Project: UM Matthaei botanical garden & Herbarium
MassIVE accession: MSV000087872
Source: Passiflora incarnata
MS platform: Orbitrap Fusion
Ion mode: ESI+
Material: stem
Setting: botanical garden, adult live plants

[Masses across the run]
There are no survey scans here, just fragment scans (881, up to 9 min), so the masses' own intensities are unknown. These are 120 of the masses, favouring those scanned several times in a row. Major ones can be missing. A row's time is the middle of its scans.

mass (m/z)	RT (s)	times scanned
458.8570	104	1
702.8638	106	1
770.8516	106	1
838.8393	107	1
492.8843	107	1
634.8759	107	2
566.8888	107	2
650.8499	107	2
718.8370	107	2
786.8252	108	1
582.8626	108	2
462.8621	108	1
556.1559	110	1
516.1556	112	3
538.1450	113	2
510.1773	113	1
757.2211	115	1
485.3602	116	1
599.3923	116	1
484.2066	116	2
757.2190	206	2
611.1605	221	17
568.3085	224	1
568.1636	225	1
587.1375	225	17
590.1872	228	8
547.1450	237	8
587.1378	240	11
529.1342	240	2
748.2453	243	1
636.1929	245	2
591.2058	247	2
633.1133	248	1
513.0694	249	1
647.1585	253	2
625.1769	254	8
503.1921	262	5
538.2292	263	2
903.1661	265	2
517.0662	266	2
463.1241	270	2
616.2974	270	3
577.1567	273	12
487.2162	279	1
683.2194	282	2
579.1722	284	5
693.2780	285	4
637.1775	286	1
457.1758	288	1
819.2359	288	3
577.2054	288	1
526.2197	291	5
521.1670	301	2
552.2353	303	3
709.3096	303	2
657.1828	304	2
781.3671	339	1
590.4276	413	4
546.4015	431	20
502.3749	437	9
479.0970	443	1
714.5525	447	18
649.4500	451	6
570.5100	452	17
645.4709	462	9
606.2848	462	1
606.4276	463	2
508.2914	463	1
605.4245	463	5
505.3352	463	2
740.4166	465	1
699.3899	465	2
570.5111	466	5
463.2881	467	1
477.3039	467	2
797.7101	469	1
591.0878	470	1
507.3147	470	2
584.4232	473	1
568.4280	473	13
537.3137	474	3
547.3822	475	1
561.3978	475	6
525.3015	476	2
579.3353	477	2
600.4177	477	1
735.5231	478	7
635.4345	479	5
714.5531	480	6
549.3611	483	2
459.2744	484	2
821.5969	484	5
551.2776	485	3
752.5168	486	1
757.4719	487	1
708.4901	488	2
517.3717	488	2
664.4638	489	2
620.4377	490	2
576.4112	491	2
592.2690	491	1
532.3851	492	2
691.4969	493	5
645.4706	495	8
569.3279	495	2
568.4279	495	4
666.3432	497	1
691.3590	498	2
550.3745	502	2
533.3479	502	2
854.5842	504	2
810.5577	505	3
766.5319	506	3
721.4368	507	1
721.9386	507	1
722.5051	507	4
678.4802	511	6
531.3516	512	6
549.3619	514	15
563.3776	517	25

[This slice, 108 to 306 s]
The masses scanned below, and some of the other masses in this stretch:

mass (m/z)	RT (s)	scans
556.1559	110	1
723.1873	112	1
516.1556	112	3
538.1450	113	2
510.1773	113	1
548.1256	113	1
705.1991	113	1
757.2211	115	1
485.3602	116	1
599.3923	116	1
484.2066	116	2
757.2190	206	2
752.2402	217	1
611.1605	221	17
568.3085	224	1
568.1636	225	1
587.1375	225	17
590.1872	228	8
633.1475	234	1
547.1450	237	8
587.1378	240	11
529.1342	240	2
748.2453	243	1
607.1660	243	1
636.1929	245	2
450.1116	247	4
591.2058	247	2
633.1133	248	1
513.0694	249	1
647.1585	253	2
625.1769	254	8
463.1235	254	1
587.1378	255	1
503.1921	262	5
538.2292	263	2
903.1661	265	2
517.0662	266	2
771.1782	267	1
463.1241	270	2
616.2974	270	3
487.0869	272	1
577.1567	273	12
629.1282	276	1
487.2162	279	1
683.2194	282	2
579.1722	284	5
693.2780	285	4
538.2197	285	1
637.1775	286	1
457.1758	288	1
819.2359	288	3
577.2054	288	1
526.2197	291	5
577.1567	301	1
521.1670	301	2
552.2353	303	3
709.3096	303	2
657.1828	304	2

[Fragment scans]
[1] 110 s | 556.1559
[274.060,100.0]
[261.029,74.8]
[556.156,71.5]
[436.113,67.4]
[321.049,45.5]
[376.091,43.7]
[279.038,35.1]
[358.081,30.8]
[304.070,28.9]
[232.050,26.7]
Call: Tentative formulas, best first: C26H26N3O11+ 0.24. Losses from the precursor: C6H12O6 to 376.091, C12H20O10 to 232.050.

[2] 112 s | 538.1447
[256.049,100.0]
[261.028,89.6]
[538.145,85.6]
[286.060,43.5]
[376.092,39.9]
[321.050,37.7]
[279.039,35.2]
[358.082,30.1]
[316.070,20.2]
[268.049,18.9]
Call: Losses from the precursor: C6H10O5 to 376.092, C6H12O6 to 358.082.

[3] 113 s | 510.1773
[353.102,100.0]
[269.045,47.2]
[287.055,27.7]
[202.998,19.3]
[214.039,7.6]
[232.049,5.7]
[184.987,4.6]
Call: Tentative formulas, best first: C22H33NNaO9S+ 0.11.

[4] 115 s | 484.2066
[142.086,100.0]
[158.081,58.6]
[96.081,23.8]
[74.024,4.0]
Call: Tentative formulas, best first: C25H30N3O7+ 0.11. By mass alone: 158.081 C7H12NO3+, 142.086 C7H12NO2+, 96.081 C6H10N+.

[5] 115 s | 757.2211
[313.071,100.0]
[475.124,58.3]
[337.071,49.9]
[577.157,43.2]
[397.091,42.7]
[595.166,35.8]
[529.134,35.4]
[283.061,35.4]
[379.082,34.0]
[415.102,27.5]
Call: The ion is C33H41O20+. Class: Flavonoids.
Assigned peaks: 595.166 C27H31O15+ | 577.157 C27H29O14+ | 529.134 C26H25O12+ | 475.124 C23H23O11+ | 415.102 C21H19O9+ | 397.091 C21H17O8+ | 379.082 C21H15O7+ | 337.071 C19H13O6+ | 313.071 C17H13O6+ | 283.061 C16H11O5+

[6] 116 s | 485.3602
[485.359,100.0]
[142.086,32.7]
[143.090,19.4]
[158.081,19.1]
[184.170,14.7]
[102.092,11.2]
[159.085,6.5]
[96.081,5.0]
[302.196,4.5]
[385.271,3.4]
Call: Ion C26H49N2O6+, likely [M+H]+ of C26H48N2O6; structure open. This scan alone may not settle the call.
Possible structures for C26H48N2O6 [M+H]+ (probability): CC1(C)CC(OC(=O)CCC(=O)OC2CC(C)(C)N(CCO)C(C)(C)C2)CC(C)(C)N1CCO, p=0.40 | CCON1C(C)(C)CC(OC(=O)CCC(=O)OC2CC(C)(C)N(OCC)C(C)(C)C2)CC1(C)C, p=0.04 | not listed, p=0.56
Assigned peaks: 485.359 C26H49N2O6+ (precursor) | 385.271 C20H37N2O5+ | 302.196 C15H28NO5+ | 184.170 C11H22NO+ | 158.081 C7H12NO3+ | 142.086 C7H12NO2+ | 102.092 C5H12NO+ | 96.081 C6H10N+

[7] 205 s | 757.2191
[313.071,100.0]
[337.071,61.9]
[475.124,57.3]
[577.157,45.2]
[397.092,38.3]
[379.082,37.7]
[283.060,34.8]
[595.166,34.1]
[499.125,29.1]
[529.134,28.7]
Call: The ion is C33H41O20+. Class: Flavonoids.
Assigned peaks: 595.166 C27H31O15+ | 577.157 C27H29O14+ | 529.134 C26H25O12+ | 499.125 C25H23O11+ | 475.124 C23H23O11+ | 397.092 C21H17O8+ | 379.082 C21H15O7+ | 337.071 C19H13O6+ | 313.071 C17H13O6+ | 283.060 C16H11O5+

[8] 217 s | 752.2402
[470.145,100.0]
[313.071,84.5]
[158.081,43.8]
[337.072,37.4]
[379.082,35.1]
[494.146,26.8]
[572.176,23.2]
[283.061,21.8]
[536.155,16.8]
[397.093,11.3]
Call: Ion C34H42NO18+, likely [M+H]+ of C34H41NO18; structure open. Class: Flavonoids.
Assigned peaks: 572.176 C28H30NO12+ | 536.155 C25H28O13+• | 494.146 C26H24NO9+ | 470.145 C24H24NO9+ | 397.093 C21H17O8+ | 379.082 C21H15O7+ | 337.072 C19H13O6+ | 313.071 C17H13O6+ | 283.061 C16H11O5+ | 158.081 C7H12NO3+

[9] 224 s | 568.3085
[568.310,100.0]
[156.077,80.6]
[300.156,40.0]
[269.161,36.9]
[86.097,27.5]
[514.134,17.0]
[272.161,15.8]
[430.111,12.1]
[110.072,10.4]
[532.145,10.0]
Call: Ion C25H42N7O8+, likely [M+H]+ of C25H41N7O8; structure open. Class: Polypeptides.
Assigned peaks: 568.310 C25H42N7O8+ (precursor) | 156.077 C6H10N3O2+ | 110.072 C5H8N3+ | 86.097 C5H12N+

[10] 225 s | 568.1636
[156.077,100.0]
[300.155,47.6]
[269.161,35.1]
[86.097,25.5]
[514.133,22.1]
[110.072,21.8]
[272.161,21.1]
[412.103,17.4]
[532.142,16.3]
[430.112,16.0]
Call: Losses from the precursor: 2 H2O to 532.142, 3 H2O to 514.133. By mass alone: 156.077 C6H10N3O2+, 86.097 C5H12N+.

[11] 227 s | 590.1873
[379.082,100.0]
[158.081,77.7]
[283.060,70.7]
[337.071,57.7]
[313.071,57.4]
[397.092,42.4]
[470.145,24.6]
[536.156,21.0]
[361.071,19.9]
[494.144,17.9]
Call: Ion C28H32NO13+, likely [M+H]+ of C28H31NO13; structure open.
Assigned peaks: 536.156 C28H26NO10+ (loss of 3 H2O) | 494.144 C26H24NO9+ | 470.145 C24H24NO9+ | 397.092 C21H17O8+ | 379.082 C21H15O7+ | 337.071 C19H13O6+ | 313.071 C17H13O6+ | 283.060 C16H11O5+ | 158.081 C7H12NO3+

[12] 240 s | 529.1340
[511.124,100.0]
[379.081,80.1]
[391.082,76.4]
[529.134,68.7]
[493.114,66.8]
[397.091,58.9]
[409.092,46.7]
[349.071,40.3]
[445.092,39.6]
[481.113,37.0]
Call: The ion is C26H25O12+. Class: Flavonoids.
Assigned peaks: 529.134 C26H25O12+ (precursor) | 511.124 C26H23O11+ (loss of H2O) | 493.114 C26H21O10+ (loss of 2 H2O) | 481.113 C25H21O10+ (loss of CH4O2) | 445.092 C25H17O8+ | 409.092 C22H17O8+ | 397.091 C21H17O8+ | 391.082 C22H15O7+ | 379.081 C21H15O7+ | 349.071 C20H13O6+

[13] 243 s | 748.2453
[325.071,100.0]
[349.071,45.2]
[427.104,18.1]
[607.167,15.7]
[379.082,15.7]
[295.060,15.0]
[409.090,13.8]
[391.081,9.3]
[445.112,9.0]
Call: Tentative formulas, best first: C35H42NO17+ 0.80. The first would be C35H38O17 as [M+NH4]+. Assuming C35H42NO17+: assigned product ions: 607.167 C28H31O15+, 445.112 C22H21O10+, 427.104 C22H19O9+, 391.081 C22H15O7+, 379.082 C21H15O7+, 349.071 C20H13O6+, 325.071 C18H13O6+, 295.060 C17H11O5+.

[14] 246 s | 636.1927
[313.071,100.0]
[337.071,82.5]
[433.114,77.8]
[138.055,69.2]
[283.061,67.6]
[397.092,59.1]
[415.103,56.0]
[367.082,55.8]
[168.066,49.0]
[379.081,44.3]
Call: Ion C29H34NO15+, likely [M+H]+ of C29H33NO15; structure open. Class: Flavonoids.
Possible structures for C29H33NO15 [M+H]+ (probability): CC(=O)NC1C(OC2C(c3c(O)cc4oc(-c5ccc(O)cc5)cc(=O)c4c3O)OC(CO)C(O)C2O)OC(CO)C(O)C1O (in silico), p=0.14 | CC(=O)NC1C(Oc2cc3oc(-c4ccc(O)cc4)cc(=O)c3c(O)c2C2OC(CO)C(O)C(O)C2O)OC(CO)C(O)C1O (in silico), p=0.05 | not listed, p=0.81
Assigned peaks: 433.114 C21H21O10+ | 415.103 C21H19O9+ | 397.092 C21H17O8+ | 379.081 C21H15O7+ | 367.082 C20H15O7+ | 337.071 C19H13O6+ | 313.071 C17H13O6+ | 283.061 C16H11O5+ | 168.066 C8H10NO3+ | 138.055 C7H8NO2+

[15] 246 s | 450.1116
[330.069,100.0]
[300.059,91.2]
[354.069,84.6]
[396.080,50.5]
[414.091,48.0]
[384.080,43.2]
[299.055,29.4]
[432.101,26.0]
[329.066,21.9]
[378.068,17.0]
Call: Losses from the precursor: H2O to 432.101, 2 H2O to 414.091, 3 H2O to 396.080.

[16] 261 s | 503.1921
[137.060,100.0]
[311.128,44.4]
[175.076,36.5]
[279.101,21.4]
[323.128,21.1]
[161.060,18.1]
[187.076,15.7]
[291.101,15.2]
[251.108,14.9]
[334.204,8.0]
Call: The ion is C26H31O10+.
Assigned peaks: 323.128 C20H19O4+ | 311.128 C19H19O4+ | 291.101 C19H15O3+ | 279.101 C18H15O3+ | 251.108 C17H15O2+ | 187.076 C12H11O2+ | 175.076 C11H11O2+ | 161.060 C10H9O2+ | 137.060 C8H9O2+

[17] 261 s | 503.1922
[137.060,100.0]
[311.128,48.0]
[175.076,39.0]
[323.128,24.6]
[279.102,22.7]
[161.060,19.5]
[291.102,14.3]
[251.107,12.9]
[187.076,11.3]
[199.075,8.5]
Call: The ion is C26H31O10+.
Assigned peaks: 323.128 C20H19O4+ | 311.128 C19H19O4+ | 291.102 C19H15O3+ | 279.102 C18H15O3+ | 251.107 C17H15O2+ | 199.075 C13H11O2+ | 187.076 C12H11O2+ | 175.076 C11H11O2+ | 161.060 C10H9O2+ | 137.060 C8H9O2+

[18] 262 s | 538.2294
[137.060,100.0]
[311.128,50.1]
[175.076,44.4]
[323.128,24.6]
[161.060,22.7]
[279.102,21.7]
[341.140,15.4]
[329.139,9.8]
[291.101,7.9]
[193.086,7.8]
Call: C26H32O11, [M+NH4]+: Dehydrodiconiferyl alcohol 4-O-beta-D-glucopyranoside or an isomer (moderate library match). COc1cc(C2Oc3c(OC)cc(C=CCO)cc3C2CO)ccc1OC1OC(CO)C(O)C(O)C1O. Compound class: 2-arylbenzofuran flavonoids.
Assigned peaks: 341.140 C20H21O5+ | 329.139 C19H21O5+ | 311.128 C19H19O4+ | 291.101 C19H15O3+ | 279.102 C18H15O3+ | 193.086 C11H13O3+ | 175.076 C11H11O2+ | 161.060 C10H9O2+ | 137.060 C8H9O2+

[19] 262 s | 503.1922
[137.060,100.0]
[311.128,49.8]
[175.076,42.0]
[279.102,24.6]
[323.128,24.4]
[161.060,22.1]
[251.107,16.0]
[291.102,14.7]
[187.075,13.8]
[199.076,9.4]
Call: Appears at about the same time as scan 18, and the two masses fit one molecule, C26H32O11, as [M+NH4]+ there and [M+H-H2O]+ here. That would make the ion C26H31O10+.
Assigned peaks: 323.128 C20H19O4+ | 311.128 C19H19O4+ | 291.102 C19H15O3+ | 279.102 C18H15O3+ | 251.107 C17H15O2+ | 199.076 C13H11O2+ | 187.075 C12H11O2+ | 175.076 C11H11O2+ | 161.060 C10H9O2+ | 137.060 C8H9O2+

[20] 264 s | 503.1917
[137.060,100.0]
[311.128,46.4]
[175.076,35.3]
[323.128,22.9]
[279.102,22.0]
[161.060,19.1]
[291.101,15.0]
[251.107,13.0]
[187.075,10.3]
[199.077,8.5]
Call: Elutes with scan 18, and the two masses fit one molecule, C26H32O11, as [M+NH4]+ there and [M+H-H2O]+ here. So this ion is probably C26H31O10+.
Assigned peaks: 323.128 C20H19O4+ | 311.128 C19H19O4+ | 291.101 C19H15O3+ | 279.102 C18H15O3+ | 251.107 C17H15O2+ | 199.077 C13H11O2+ | 187.075 C12H11O2+ | 175.076 C11H11O2+ | 161.060 C10H9O2+ | 137.060 C8H9O2+

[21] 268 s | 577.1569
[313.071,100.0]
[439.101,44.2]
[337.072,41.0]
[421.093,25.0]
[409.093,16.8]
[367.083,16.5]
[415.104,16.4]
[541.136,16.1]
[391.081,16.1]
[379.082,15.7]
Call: The ion is C27H29O14+.
Assigned peaks: 541.136 C27H25O12+ (loss of 2 H2O) | 439.101 C23H19O9+ | 415.104 C21H19O9+ | 409.093 C22H17O8+ | 379.082 C21H15O7+ | 367.083 C20H15O7+ | 337.072 C19H13O6+ | 313.071 C17H13O6+

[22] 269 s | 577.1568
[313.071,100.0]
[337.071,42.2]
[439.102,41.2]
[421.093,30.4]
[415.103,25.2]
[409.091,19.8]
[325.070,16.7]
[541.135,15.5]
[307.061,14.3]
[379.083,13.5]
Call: The ion is C27H29O14+.
Assigned peaks: 541.135 C27H25O12+ (loss of 2 H2O) | 439.102 C23H19O9+ | 415.103 C21H19O9+ | 409.091 C22H17O8+ | 379.083 C21H15O7+ | 337.071 C19H13O6+ | 325.070 C18H13O6+ | 313.071 C17H13O6+ | 307.061 C18H11O5+

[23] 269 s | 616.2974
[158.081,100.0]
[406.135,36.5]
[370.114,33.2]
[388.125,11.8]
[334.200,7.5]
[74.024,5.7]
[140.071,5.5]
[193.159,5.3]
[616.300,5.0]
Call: Tentative composition C29H46NO13+.
Assigned peaks: 616.300 C29H46NO13+ (precursor) | 406.135 C16H24NO11+ | 388.125 C16H22NO10+ | 370.114 C16H20NO9+ | 334.200 C19H28NO4+ | 193.159 C13H21O+ | 158.081 C7H12NO3+ | 140.071 C7H10NO2+ | 74.024 C2H4NO2+

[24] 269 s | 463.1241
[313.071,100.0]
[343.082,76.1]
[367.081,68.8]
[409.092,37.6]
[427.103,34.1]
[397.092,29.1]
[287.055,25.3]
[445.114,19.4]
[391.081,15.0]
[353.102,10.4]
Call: The ion is C22H23O11+. Class: Flavonoids.
Assigned peaks: 445.114 C22H21O10+ (loss of H2O) | 427.103 C22H19O9+ (loss of 2 H2O) | 409.092 C22H17O8+ (loss of 3 H2O) | 397.092 C21H17O8+ | 391.081 C22H15O7+ | 367.081 C20H15O7+ | 353.102 C20H17O6+ | 343.082 C18H15O7+ | 313.071 C17H13O6+ | 287.055 C15H11O6+

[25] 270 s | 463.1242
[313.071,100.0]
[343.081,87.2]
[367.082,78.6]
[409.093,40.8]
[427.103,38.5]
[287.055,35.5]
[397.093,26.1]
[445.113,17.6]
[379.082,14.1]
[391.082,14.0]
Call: The ion is C22H23O11+. Class: Flavonoids.
Assigned peaks: 445.113 C22H21O10+ (loss of H2O) | 427.103 C22H19O9+ (loss of 2 H2O) | 409.093 C22H17O8+ (loss of 3 H2O) | 397.093 C21H17O8+ | 391.082 C22H15O7+ | 379.082 C21H15O7+ | 367.082 C20H15O7+ | 343.081 C18H15O7+ | 313.071 C17H13O6+ | 287.055 C15H11O6+

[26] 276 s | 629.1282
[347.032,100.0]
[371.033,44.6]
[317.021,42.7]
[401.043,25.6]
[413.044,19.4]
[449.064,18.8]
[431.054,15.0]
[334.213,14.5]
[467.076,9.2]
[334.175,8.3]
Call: Ion C27H30ClO15+, likely [M+H]+ of C27H29ClO15; structure open. Class: Flavonoids.
Assigned peaks: 467.076 C21H20ClO10+ | 449.064 C21H18ClO9+ | 431.054 C21H16ClO8+ | 401.043 C20H14ClO7+ | 371.033 C19H12ClO6+ | 347.032 C17H12ClO6+ | 317.021 C16H10ClO5+

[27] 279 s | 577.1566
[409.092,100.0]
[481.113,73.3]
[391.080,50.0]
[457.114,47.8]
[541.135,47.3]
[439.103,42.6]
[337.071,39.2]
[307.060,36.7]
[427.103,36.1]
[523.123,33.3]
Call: The ion is C27H29O14+.
Possible structures for C27H30O15 [M+H-H2O]+ (probability): Vicenin 2, O=c1cc(-c2ccc(O)cc2)oc2c(C3OC(CO)C(O)C(O)C3O)c(O)c(C3OC(CO)C(O)C(O)C3O)c(O)c12, p=0.20 | O=c1c(-c2ccc(O)cc2)coc2c(C3OC(CO)C(O)C(O)C3O)c(O)c(C3OC(CO)C(O)C(O)C3O)c(O)c12, p=0.06 | not listed, p=0.74
Assigned peaks: 541.135 C27H25O12+ (loss of 2 H2O) | 523.123 C27H23O11+ (loss of 3 H2O) | 481.113 C25H21O10+ | 457.114 C23H21O10+ | 439.103 C23H19O9+ | 427.103 C22H19O9+ | 409.092 C22H17O8+ | 337.071 C19H13O6+ | 307.060 C18H11O5+

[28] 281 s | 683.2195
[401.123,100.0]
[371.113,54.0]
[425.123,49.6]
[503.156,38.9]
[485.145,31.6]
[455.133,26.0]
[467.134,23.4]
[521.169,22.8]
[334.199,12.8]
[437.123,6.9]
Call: Ion C31H39O17+, likely [M+H]+ of C31H38O17; structure open.
Assigned peaks: 503.156 C25H27O11+ | 485.145 C25H25O10+ | 455.133 C24H23O9+ | 425.123 C23H21O8+ | 401.123 C21H21O8+ | 371.113 C20H19O7+

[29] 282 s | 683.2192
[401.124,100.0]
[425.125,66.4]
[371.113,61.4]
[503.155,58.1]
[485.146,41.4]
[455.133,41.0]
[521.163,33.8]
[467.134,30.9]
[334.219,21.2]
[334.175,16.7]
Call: Ion C31H39O17+, likely [M+H]+ of C31H38O17; structure open.
Assigned peaks: 521.163 C25H29O12+ | 503.155 C25H27O11+ | 485.146 C25H25O10+ | 455.133 C24H23O9+ | 425.125 C23H21O8+ | 401.124 C21H21O8+ | 371.113 C20H19O7+

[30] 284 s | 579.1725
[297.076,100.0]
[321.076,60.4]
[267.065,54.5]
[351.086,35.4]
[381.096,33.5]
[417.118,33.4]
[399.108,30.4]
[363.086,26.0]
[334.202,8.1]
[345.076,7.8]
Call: Ion C27H31O14+, likely [M+H]+ of C27H30O14; structure open. Class: Flavonoids.
Assigned peaks: 417.118 C21H21O9+ | 399.108 C21H19O8+ | 381.096 C21H17O7+ | 351.086 C20H15O6+ | 321.076 C19H13O5+ | 297.076 C17H13O5+ | 267.065 C16H11O4+

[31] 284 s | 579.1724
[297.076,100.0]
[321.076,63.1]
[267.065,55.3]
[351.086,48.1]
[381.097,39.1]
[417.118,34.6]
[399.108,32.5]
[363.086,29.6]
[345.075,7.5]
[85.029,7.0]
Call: Ion C27H31O14+, likely [M+H]+ of C27H30O14; structure open. Class: Flavonoids.
Assigned peaks: 417.118 C21H21O9+ | 399.108 C21H19O8+ | 381.097 C21H17O7+ | 351.086 C20H15O6+ | 321.076 C19H13O5+ | 297.076 C17H13O5+ | 267.065 C16H11O4+ | 85.029 C4H5O2+

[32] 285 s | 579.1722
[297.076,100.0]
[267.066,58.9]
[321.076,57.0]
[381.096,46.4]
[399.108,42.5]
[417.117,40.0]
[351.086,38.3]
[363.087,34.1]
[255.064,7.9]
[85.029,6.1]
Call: Ion C27H31O14+, likely [M+H]+ of C27H30O14; structure open. Class: Flavonoids.
Assigned peaks: 417.117 C21H21O9+ | 399.108 C21H19O8+ | 381.096 C21H17O7+ | 351.086 C20H15O6+ | 321.076 C19H13O5+ | 297.076 C17H13O5+ | 267.066 C16H11O4+ | 255.064 C15H11O4+ | 85.029 C4H5O2+

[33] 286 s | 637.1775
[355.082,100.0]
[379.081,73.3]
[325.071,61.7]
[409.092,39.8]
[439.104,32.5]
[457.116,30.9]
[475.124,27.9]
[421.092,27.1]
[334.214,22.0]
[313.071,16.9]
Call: Ion C29H33O16+, likely [M+H]+ of C29H32O16; structure open.
Assigned peaks: 475.124 C23H23O11+ | 439.104 C23H19O9+ | 409.092 C22H17O8+ | 379.081 C21H15O7+ | 355.082 C19H15O7+ | 325.071 C18H13O6+ | 313.071 C17H13O6+

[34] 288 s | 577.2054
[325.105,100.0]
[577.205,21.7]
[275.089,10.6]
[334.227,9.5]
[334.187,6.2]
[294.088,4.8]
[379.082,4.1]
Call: Ion C30H34NaO10+, likely [M+Na]+ of C30H34O10; structure open.
Possible structures for C30H34O10 [M+Na]+ (probability): COC1=CC2(C=CC1=O)C(CO)C(c1ccc(O)c(OC)c1)OC2C(CO)Oc1ccc(C=CCO)cc1OC, p=0.12 | not listed, p=0.88
Assigned peaks: 577.205 C30H34NaO10+ (precursor) | 379.082 C21H15O7+ | 325.105 C17H18NaO5+ | 275.089 C13H16NaO5+

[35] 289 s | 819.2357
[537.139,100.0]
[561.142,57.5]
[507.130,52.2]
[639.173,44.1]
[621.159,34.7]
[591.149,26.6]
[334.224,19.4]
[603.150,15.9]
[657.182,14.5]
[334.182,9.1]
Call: Losses from the precursor: C6H10O5 to 657.182, C6H12O6 to 639.173.

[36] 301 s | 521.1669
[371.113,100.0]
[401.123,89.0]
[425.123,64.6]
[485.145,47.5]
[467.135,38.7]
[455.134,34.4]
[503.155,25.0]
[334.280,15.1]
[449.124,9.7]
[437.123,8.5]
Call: Ion C25H29O12+, likely [M+H]+ of C25H28O12; structure open.
Assigned peaks: 503.155 C25H27O11+ (loss of H2O) | 485.145 C25H25O10+ (loss of 2 H2O) | 467.135 C25H23O9+ (loss of 3 H2O) | 455.134 C24H23O9+ | 449.124 C25H21O8+ | 437.123 C24H21O8+ | 425.123 C23H21O8+ | 401.123 C21H21O8+ | 371.113 C20H19O7+

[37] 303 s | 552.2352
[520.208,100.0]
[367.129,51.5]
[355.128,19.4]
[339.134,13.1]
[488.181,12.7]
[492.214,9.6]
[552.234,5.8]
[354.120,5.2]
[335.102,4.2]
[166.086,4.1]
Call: Ion C29H34N3O8+, likely [M+H]+ of C29H33N3O8; structure open. Class: Tetrapyrroles and derivatives.
Assigned peaks: 552.234 C29H34N3O8+ (precursor) | 520.208 C28H30N3O7+ (loss of CH4O) | 492.214 C27H30N3O6+ (loss of C2H4O2) | 488.181 C27H26N3O6+ | 367.129 C20H19N2O5+ | 355.128 C19H19N2O5+ | 354.120 C16H20NO8+ | 339.134 C19H19N2O4+ | 335.102 C19H15N2O4+ | 166.086 C9H12NO2+

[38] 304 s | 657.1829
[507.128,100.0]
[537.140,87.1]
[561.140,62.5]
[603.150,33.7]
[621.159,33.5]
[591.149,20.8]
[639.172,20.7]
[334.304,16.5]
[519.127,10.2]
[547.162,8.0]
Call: Tentative composition C32H33O15+.
Assigned peaks: 639.172 C32H31O14+ (loss of H2O) | 621.159 C32H29O13+ (loss of 2 H2O) | 603.150 C32H27O12+ (loss of 3 H2O) | 591.149 C31H27O12+ | 561.140 C30H25O11+ | 547.162 C30H27O10+ | 537.140 C28H25O11+ | 519.127 C28H23O10+ | 507.128 C27H23O10+

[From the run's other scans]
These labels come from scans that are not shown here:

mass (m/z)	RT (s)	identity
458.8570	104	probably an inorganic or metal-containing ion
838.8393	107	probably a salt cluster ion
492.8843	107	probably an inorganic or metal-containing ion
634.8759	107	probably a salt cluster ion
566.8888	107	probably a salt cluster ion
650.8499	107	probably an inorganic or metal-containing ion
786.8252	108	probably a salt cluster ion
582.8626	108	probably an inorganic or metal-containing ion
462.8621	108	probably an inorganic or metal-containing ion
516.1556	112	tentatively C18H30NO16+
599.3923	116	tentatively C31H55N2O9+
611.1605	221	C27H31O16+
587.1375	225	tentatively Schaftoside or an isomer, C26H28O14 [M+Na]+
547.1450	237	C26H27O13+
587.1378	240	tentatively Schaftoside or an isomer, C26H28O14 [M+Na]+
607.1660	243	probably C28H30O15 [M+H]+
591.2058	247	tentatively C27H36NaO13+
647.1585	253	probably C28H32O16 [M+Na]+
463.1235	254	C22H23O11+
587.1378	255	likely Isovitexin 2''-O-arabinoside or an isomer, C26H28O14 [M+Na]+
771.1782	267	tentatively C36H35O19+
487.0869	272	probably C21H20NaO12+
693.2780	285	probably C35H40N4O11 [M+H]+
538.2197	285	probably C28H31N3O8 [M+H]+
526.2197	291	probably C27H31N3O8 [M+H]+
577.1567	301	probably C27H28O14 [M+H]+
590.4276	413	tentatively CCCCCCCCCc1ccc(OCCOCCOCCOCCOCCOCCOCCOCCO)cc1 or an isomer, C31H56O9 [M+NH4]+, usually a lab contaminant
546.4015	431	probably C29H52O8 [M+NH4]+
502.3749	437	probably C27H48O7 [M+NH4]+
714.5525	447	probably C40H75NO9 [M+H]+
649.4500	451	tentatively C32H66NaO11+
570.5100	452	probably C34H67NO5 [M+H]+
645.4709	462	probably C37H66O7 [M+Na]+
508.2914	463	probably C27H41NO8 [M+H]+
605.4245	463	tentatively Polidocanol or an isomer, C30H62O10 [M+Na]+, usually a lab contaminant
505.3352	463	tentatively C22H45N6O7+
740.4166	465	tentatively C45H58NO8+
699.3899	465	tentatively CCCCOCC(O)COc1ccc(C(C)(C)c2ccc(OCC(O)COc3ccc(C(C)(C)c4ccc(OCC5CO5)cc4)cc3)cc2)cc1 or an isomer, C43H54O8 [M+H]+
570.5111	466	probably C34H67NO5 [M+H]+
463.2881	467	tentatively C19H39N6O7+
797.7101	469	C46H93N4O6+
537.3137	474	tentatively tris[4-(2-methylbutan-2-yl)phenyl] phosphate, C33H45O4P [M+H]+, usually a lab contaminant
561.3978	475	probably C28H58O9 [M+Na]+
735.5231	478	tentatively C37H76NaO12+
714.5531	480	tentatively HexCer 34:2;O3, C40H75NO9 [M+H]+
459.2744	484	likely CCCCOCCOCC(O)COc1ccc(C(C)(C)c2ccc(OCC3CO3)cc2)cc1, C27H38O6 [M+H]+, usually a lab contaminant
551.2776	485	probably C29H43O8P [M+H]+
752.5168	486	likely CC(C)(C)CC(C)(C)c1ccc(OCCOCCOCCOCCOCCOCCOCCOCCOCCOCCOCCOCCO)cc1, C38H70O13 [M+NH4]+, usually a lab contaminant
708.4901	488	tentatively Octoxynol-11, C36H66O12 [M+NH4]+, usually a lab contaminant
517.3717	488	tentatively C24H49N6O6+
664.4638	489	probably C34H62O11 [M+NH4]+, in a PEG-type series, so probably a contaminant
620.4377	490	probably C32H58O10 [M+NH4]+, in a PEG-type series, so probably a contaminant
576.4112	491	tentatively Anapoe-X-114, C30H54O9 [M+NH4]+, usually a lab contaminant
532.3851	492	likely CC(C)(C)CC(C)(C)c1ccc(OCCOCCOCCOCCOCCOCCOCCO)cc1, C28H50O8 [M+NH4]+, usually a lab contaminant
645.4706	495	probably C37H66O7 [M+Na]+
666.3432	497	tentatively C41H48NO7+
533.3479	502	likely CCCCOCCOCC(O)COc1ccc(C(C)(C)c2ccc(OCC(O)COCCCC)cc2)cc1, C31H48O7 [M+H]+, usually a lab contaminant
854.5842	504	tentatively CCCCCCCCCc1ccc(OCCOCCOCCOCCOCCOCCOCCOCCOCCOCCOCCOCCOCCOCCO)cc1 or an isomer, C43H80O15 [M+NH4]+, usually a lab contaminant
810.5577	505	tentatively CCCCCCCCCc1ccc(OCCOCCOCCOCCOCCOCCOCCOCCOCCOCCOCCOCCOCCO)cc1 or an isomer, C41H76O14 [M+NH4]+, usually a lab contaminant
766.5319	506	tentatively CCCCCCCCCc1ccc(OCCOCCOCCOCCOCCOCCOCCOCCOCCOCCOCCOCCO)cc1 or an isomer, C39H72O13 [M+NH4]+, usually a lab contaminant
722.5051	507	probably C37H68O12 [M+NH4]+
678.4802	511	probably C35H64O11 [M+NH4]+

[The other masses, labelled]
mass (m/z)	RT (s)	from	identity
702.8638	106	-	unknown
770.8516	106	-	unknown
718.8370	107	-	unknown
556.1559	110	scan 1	unknown
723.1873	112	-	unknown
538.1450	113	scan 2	unknown
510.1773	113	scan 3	unknown
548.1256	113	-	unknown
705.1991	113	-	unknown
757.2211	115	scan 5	C33H41O20+
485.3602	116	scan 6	probably C26H48N2O6 [M+H]+
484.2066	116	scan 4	unknown
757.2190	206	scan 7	C33H41O20+
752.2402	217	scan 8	probably C34H41NO18 [M+H]+
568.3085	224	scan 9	probably C25H41N7O8 [M+H]+
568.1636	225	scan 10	unknown
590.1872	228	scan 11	probably C28H31NO13 [M+H]+
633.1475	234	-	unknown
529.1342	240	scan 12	C26H25O12+
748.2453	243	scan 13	unknown
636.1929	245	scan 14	probably C29H33NO15 [M+H]+
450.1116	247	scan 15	unknown
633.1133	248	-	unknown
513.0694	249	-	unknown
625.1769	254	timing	probably [M+H]+ of the molecule that gives 647.1585 (C28H32O16)
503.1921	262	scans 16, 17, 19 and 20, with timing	probably [M+H-H2O]+ of the molecule that gives 538.2292 (C26H32O11)
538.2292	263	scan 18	tentatively Dehydrodiconiferyl alcohol 4-O-beta-D-glucopyranoside or an isomer, C26H32O11 [M+NH4]+
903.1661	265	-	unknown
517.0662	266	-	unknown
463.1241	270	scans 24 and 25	C22H23O11+
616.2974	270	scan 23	tentatively C29H46NO13+
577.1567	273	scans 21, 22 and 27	C27H29O14+
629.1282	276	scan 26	probably C27H29ClO15 [M+H]+
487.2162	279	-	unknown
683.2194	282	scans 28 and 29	probably C31H38O17 [M+H]+
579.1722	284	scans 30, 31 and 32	probably C27H30O14 [M+H]+
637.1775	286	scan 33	probably C29H32O16 [M+H]+
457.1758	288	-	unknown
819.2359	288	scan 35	unknown
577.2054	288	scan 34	probably C30H34O10 [M+Na]+
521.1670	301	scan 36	probably C25H28O12 [M+H]+
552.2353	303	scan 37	probably C29H33N3O8 [M+H]+
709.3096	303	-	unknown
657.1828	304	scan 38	tentatively C32H33O15+
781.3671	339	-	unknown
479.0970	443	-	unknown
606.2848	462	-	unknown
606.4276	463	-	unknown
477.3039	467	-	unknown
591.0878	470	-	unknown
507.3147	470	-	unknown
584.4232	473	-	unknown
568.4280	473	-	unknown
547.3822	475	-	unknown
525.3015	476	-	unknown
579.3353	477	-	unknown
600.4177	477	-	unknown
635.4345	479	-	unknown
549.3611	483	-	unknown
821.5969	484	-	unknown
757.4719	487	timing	probably [M+Na]+ of the molecule that gives 752.5168 (C38H70O13), usually a lab contaminant
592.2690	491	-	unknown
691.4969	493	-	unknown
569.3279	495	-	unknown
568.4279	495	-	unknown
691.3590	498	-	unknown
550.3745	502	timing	probably [M+NH4]+ of the molecule that gives 533.3479 (C31H48O7), usually a lab contaminant
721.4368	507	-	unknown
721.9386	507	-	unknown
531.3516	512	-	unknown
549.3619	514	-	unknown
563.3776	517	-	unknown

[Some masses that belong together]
- At 253 s, 2 masses probably come from one molecule, C28H32O16: 647.1585 [M+Na]+ and 625.1769 [M+H]+.
- At 263 s, 2 masses probably come from one molecule, tentatively Dehydrodiconiferyl alcohol 4-O-beta-D-glucopyranoside or an isomer (C26H32O11): 538.2292 [M+NH4]+ and 503.1921 [M+H-H2O]+.
- At 486 s, 2 masses probably come from one molecule, likely CC(C)(C)CC(C)(C)c1ccc(OCCOCCOCCOCCOCCOCCOCCOCCOCCOCCOCCOCCO)cc1 (C38H70O13), usually a lab contaminant: 752.5168 [M+NH4]+ and 757.4719 [M+Na]+.
- At 502 s, 2 masses probably come from one molecule, likely CCCCOCCOCC(O)COc1ccc(C(C)(C)c2ccc(OCC(O)COCCCC)cc2)cc1 (C31H48O7), usually a lab contaminant: 533.3479 [M+H]+ and 550.3745 [M+NH4]+.